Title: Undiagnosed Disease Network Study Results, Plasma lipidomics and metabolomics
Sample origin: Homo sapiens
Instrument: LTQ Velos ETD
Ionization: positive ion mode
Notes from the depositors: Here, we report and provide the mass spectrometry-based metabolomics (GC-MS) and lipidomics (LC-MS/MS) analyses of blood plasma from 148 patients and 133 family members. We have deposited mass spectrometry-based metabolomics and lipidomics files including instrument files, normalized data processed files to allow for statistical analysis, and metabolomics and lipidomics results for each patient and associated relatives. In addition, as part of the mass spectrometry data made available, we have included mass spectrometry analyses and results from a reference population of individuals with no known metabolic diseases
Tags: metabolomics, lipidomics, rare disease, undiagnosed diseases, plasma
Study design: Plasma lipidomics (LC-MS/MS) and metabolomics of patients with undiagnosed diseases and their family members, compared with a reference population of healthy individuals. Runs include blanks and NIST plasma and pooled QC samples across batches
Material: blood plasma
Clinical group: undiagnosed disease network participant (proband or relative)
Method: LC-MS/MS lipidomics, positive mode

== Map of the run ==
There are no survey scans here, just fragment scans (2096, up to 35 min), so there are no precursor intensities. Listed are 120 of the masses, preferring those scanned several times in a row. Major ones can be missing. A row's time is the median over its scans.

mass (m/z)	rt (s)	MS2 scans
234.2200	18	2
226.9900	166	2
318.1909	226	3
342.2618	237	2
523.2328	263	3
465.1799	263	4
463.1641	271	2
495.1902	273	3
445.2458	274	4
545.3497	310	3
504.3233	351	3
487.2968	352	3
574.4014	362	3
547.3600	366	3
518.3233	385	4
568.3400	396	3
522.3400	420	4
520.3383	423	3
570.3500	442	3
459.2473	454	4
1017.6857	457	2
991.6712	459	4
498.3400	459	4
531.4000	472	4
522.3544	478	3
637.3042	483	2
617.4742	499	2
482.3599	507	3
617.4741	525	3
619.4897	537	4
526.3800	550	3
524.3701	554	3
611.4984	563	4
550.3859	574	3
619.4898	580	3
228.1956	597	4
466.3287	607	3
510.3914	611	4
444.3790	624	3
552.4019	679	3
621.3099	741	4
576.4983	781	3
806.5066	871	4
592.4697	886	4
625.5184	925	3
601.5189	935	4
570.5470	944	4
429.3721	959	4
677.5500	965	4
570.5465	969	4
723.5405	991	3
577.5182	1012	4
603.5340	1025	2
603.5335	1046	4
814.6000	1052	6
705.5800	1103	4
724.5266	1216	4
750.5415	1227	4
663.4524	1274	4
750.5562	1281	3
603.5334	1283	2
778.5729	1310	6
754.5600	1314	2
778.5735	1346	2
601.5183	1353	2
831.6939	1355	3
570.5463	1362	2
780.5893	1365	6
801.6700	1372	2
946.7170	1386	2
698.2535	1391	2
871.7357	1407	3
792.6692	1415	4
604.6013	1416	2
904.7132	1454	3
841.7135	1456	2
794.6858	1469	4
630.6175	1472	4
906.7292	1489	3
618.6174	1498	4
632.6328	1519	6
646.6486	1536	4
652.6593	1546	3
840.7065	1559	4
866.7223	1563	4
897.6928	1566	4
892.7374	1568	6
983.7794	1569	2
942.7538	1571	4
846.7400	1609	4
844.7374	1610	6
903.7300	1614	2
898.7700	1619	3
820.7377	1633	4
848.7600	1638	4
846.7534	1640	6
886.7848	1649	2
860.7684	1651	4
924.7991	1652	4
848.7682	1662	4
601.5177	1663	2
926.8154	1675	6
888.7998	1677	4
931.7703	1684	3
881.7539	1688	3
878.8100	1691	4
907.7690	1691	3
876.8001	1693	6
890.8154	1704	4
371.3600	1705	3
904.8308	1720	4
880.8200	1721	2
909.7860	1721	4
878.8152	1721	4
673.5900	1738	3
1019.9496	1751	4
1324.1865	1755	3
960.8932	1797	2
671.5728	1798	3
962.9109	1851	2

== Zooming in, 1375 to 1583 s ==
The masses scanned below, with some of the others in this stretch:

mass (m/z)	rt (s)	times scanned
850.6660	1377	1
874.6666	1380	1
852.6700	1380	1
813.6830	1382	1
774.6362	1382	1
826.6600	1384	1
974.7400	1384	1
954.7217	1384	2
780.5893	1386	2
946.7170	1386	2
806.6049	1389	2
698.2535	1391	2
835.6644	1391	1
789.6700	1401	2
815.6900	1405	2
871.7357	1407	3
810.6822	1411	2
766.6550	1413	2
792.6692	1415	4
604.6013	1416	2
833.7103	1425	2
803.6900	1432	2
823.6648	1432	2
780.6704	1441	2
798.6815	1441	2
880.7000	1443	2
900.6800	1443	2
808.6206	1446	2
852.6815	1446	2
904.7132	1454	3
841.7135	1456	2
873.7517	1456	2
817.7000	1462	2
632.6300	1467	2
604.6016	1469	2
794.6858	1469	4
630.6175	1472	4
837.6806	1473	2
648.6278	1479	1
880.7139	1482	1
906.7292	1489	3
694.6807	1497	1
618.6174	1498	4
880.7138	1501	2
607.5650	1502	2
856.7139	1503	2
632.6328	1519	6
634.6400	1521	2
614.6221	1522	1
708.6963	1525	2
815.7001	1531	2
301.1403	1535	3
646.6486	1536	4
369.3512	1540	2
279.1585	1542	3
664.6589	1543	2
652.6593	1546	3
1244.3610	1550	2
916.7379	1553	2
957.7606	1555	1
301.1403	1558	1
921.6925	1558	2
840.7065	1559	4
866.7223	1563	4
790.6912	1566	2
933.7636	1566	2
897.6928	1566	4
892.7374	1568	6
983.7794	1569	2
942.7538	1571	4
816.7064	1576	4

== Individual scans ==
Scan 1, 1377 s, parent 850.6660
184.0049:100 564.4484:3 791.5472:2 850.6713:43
Composition C50H93NO7P+; not identified further. This scan alone may not settle the call. Much of the strong signal is not assigned to this ion.

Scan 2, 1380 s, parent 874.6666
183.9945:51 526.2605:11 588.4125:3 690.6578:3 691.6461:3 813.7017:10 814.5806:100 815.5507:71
Best ion formula, uncertain: C52H93NO7P+. This scan alone may not settle the call.

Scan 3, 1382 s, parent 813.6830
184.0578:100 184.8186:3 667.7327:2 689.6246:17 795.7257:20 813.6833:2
Best ion formula, uncertain: C47H94N2O6P+. This scan alone may not settle the call. Much of the strong signal is not assigned to this ion.

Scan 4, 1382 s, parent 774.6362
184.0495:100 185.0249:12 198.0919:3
Best ion formula, uncertain: C44H89NO7P+. Confidence 0.62.

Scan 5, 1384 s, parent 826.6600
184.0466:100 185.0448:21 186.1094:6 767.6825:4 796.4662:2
Best ion formula, uncertain: C48H91NO7P+. The selected precursor is its M+2 isotope peak.

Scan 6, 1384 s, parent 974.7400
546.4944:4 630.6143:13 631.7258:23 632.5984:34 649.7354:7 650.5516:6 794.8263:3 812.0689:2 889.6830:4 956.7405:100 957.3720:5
Best ion formula, uncertain: C54H102NO13+. The selected precursor is its M+2 isotope peak.

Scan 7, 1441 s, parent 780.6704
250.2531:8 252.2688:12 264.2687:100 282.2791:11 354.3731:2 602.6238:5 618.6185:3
Composition C47H90NO7+; not identified further. Confidence 1.00. Likely class: Sphingolipids.
Peaks:
- 602.6238 = C41H80NO+
- 282.2791 = C18H36NO+
- 264.2687 = C18H34N+
- 252.2688 = C17H34N+
- 250.2531 = C17H32N+

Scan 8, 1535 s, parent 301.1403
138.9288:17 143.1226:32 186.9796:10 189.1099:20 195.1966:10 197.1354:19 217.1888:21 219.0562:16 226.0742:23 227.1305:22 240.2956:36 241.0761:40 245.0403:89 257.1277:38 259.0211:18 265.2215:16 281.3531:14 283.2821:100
Best ion formula, uncertain: C16H22NaO4+. This scan alone may not settle the call.

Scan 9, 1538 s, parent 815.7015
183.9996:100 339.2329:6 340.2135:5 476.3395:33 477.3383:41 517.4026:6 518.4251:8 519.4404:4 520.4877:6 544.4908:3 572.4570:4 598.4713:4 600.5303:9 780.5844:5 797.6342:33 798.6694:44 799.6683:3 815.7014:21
Best ion formula, uncertain: C47H96N2O6P+. This scan alone may not settle the call.

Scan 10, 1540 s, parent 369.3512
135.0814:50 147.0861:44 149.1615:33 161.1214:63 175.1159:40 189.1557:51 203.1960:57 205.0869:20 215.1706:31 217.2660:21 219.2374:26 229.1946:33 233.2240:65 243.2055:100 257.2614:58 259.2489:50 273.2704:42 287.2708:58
Composition C27H45+; not identified further. This scan alone may not settle the call. Much of the strong signal is not assigned to this ion.

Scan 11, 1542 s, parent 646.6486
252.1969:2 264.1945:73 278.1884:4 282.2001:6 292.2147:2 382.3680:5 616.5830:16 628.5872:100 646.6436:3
Composition C43H84NO2+; not identified further. This scan alone may not settle the call. Much of the strong signal is not assigned to this ion.

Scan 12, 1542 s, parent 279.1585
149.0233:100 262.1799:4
Likely formula C16H22O4 ([M+H]+, ion C16H23O4+). Confidence 0.81. Likely class: Benzene and substituted derivatives.
Peaks:
- 149.0233 = C8H5O3+
Possible structures for C16H22O4 [M+H]+ (probability):
- Dibutyl phthalate, CCCCOC(=O)c1ccccc1C(=O)OCCCC (27%)
- Diisobutyl phthalate, CC(C)COC(=O)c1ccccc1C(=O)OCC(C)C (7%)
- Octyl hydrogen phthalate, CCCCCCCCOC(=O)c1ccccc1C(=O)O (6%)
- not listed (60%)

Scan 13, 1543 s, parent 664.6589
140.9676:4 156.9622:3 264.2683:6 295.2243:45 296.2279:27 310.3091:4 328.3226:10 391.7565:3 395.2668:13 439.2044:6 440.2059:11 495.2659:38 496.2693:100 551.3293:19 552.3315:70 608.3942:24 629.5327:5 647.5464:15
Best ion formula, uncertain: C43H86NO3+. Much of the strong signal is not assigned to this ion.

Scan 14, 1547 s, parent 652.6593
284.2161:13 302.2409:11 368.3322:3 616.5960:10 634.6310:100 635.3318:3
Best ion formula, uncertain: C42H86NO3+.

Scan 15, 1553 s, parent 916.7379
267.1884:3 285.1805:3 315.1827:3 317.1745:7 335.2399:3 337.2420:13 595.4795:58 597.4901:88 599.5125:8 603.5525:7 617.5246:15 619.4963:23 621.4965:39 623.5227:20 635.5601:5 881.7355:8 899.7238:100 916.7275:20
Best ion formula, uncertain: C59H98NO6+. This scan alone may not settle the call. Confidence 0.78.
Peaks:
- 635.5601 = C40H75O5+
- 623.5227 = C38H71O6+
- 621.4965 = C37H67NO6+•
- 619.4963 = C41H65NO3+•
- 597.4901 = C42H63NO+•
- 595.4795 = C35H65NO6+•
- 317.1745 = C19H25O4+

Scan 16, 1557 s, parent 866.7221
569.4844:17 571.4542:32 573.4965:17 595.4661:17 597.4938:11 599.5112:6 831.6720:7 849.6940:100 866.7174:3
Likely formula C55H92O6 ([M+NH4]+, ion C55H96NO6+). Confidence 0.92. Likely class: Glycerolipids. This scan alone may not settle the call.
Peaks:
- 866.7174 = precursor
- 849.6940 = C55H93O6+ (NH3 lost)

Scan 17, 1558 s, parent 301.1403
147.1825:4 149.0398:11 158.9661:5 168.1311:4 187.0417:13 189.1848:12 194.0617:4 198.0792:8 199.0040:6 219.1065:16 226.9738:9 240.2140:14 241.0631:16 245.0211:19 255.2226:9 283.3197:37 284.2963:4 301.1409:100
Best ion formula, uncertain: C16H22NaO4+. This scan alone may not settle the call.

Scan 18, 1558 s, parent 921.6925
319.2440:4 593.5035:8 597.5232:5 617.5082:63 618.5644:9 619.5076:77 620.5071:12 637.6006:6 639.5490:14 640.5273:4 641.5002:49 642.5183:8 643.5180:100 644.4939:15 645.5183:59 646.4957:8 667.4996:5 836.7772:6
Best ion formula, uncertain: C59H94NaO6+. This scan alone may not settle the call.

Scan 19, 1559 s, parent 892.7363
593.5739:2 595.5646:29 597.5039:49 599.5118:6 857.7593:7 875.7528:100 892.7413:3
Best ion formula, uncertain: C57H98NO6+. This scan alone may not settle the call. Much of the strong signal is not assigned to this ion.

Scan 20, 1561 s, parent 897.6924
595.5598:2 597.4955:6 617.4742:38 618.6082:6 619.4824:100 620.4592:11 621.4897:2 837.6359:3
Composition C57H94NaO6+; not identified further. This scan alone may not settle the call.

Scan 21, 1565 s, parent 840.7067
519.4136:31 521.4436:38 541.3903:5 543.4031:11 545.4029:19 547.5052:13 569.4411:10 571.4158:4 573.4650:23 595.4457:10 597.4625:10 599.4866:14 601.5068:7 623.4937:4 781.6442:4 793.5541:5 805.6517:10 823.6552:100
Best ion formula, uncertain: C53H94NO6+. Much of the strong signal is not assigned to this ion.

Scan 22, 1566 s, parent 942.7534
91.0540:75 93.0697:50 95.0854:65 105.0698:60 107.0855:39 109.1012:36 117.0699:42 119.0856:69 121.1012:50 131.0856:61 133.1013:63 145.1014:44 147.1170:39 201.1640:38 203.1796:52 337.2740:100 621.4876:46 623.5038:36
triacylglycerol; TG 58:11; C61H96O6; [M+NH4]+. Only the total of carbons and double bonds is known.
Peaks:
- 623.5038 = C41H67O4+
- 621.4876 = C41H65O4+
- 337.2740 = C21H37O3+
- 203.1796 = C15H23+
- 201.1640 = C15H21+
- 147.1170 = C11H15+
- 145.1014 = C11H13+
- 133.1013 = C10H13+
- 131.0856 = C10H11+
- 121.1012 = C9H13+
- 119.0856 = C9H11+
- 117.0699 = C9H9+
- 109.1012 = C8H13+
- 107.0855 = C8H11+
- 105.0698 = C8H9+
- 95.0854 = C7H11+
- 93.0697 = C7H9+
- 91.0540 = C7H7+

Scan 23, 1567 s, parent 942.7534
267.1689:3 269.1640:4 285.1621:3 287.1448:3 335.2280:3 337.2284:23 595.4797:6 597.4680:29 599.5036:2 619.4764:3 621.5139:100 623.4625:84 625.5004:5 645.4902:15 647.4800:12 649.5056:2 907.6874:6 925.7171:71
Best ion formula, uncertain: C61H100NO6+. This scan alone may not settle the call.

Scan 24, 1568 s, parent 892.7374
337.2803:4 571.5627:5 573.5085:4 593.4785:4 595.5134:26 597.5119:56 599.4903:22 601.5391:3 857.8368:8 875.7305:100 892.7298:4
Best ion formula, uncertain: C57H98NO6+. This scan alone may not settle the call.

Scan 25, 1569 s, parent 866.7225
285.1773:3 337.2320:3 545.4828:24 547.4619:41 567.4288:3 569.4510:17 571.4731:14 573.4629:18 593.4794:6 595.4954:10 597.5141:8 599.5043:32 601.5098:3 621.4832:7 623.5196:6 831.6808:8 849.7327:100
Composition C55H96NO6+; not identified further.

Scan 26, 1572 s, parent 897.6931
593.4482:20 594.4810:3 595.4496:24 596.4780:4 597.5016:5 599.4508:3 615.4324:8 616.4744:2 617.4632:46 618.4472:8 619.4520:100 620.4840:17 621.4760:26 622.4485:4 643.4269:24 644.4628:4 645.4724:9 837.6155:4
Composition C57H94NaO6+; not identified further. This scan alone may not settle the call.

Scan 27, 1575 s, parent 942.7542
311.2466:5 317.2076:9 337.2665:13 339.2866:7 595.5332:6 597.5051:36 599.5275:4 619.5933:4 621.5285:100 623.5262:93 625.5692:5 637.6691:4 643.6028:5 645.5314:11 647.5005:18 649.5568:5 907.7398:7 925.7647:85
Best ion formula, uncertain: C61H100NO6+. Confidence 0.79.
Peaks:
- 649.5568 = C44H73O3+
- 645.5314 = C40H71NO5+•
- 643.6028 = C43H79O3+
- 625.5692 = C46H73+
- 621.5285 = C45H67N+•

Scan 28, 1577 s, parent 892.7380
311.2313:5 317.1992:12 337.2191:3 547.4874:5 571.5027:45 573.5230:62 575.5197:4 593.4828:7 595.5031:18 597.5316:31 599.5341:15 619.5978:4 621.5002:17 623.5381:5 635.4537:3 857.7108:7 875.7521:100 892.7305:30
Best ion formula, uncertain: C57H98NO6+.

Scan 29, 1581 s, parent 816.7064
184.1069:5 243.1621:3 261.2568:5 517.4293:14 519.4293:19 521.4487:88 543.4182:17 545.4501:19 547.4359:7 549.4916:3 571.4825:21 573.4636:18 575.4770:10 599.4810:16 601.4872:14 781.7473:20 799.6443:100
Best ion formula, uncertain: C51H94NO6+. Much of the strong signal is not assigned to this ion.

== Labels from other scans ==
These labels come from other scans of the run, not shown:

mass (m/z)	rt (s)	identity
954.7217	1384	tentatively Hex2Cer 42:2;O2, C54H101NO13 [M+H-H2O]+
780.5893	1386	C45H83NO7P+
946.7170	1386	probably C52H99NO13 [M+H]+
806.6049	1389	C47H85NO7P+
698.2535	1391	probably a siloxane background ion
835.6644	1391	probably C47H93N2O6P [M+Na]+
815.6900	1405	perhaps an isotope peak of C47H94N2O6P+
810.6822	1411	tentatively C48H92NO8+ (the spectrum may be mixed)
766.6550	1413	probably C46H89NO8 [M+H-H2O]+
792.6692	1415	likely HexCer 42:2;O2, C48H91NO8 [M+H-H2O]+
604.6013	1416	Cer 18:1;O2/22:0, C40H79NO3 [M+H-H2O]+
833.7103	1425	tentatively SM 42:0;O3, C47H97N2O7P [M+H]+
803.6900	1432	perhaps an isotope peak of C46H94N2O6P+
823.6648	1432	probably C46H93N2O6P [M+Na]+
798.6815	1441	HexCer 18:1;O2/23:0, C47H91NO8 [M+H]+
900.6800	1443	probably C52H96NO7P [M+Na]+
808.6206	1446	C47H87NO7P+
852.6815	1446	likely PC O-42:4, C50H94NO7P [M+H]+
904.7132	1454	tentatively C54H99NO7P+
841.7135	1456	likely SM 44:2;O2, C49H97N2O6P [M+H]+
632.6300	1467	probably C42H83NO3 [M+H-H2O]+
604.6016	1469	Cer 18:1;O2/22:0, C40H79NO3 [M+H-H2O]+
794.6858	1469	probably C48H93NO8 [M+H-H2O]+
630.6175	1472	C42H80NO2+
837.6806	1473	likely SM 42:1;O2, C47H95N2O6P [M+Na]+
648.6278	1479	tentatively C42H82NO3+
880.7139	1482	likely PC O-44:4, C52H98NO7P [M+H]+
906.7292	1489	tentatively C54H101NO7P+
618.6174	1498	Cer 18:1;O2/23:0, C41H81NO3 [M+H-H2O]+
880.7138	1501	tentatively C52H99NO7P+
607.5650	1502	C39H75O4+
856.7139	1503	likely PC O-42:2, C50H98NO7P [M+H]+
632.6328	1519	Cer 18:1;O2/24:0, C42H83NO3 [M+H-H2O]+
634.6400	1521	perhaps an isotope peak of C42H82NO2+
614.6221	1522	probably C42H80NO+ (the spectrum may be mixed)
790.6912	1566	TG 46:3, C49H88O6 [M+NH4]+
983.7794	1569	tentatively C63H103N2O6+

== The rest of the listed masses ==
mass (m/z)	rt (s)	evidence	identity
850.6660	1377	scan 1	probably C50H93NO7P+ (the spectrum may be mixed)
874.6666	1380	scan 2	tentatively C52H93NO7P+
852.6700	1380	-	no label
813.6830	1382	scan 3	tentatively C47H94N2O6P+ (the spectrum may be mixed)
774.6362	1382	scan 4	tentatively C44H89NO7P+
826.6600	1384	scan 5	perhaps an isotope peak of C48H91NO7P+
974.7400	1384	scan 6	perhaps an isotope peak of C54H102NO13+
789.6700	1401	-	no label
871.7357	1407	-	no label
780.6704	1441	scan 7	C47H90NO7+
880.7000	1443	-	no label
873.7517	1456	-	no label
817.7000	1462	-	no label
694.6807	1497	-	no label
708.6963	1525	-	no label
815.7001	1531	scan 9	tentatively C47H96N2O6P+
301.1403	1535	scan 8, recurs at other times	tentatively C16H22NaO4+ (perhaps background, or a peak's tail)
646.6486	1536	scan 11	probably C43H84NO2+ (the spectrum may be mixed)
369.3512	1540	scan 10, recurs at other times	probably C27H45+ (the spectrum may be mixed) (perhaps background, or a peak's tail)
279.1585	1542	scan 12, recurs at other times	probably C16H22O4 [M+H]+ (perhaps background, or a peak's tail)
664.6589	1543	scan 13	tentatively C43H86NO3+ (the spectrum may be mixed)
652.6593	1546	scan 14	tentatively C42H86NO3+
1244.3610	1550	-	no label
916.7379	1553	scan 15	tentatively C59H98NO6+
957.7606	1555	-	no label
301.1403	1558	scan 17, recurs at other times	tentatively C16H22NaO4+ (perhaps background, or a peak's tail)
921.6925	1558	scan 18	tentatively C59H94NaO6+
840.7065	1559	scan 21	tentatively C53H94NO6+ (the spectrum may be mixed)
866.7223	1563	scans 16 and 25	probably C55H92O6 [M+NH4]+
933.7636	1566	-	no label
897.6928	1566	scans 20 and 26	probably C57H94NaO6+
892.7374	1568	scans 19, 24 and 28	tentatively C57H98NO6+ (the spectrum may be mixed)
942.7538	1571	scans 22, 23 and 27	TG 58:11, C61H96O6 [M+NH4]+
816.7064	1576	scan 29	tentatively C51H94NO6+ (the spectrum may be mixed)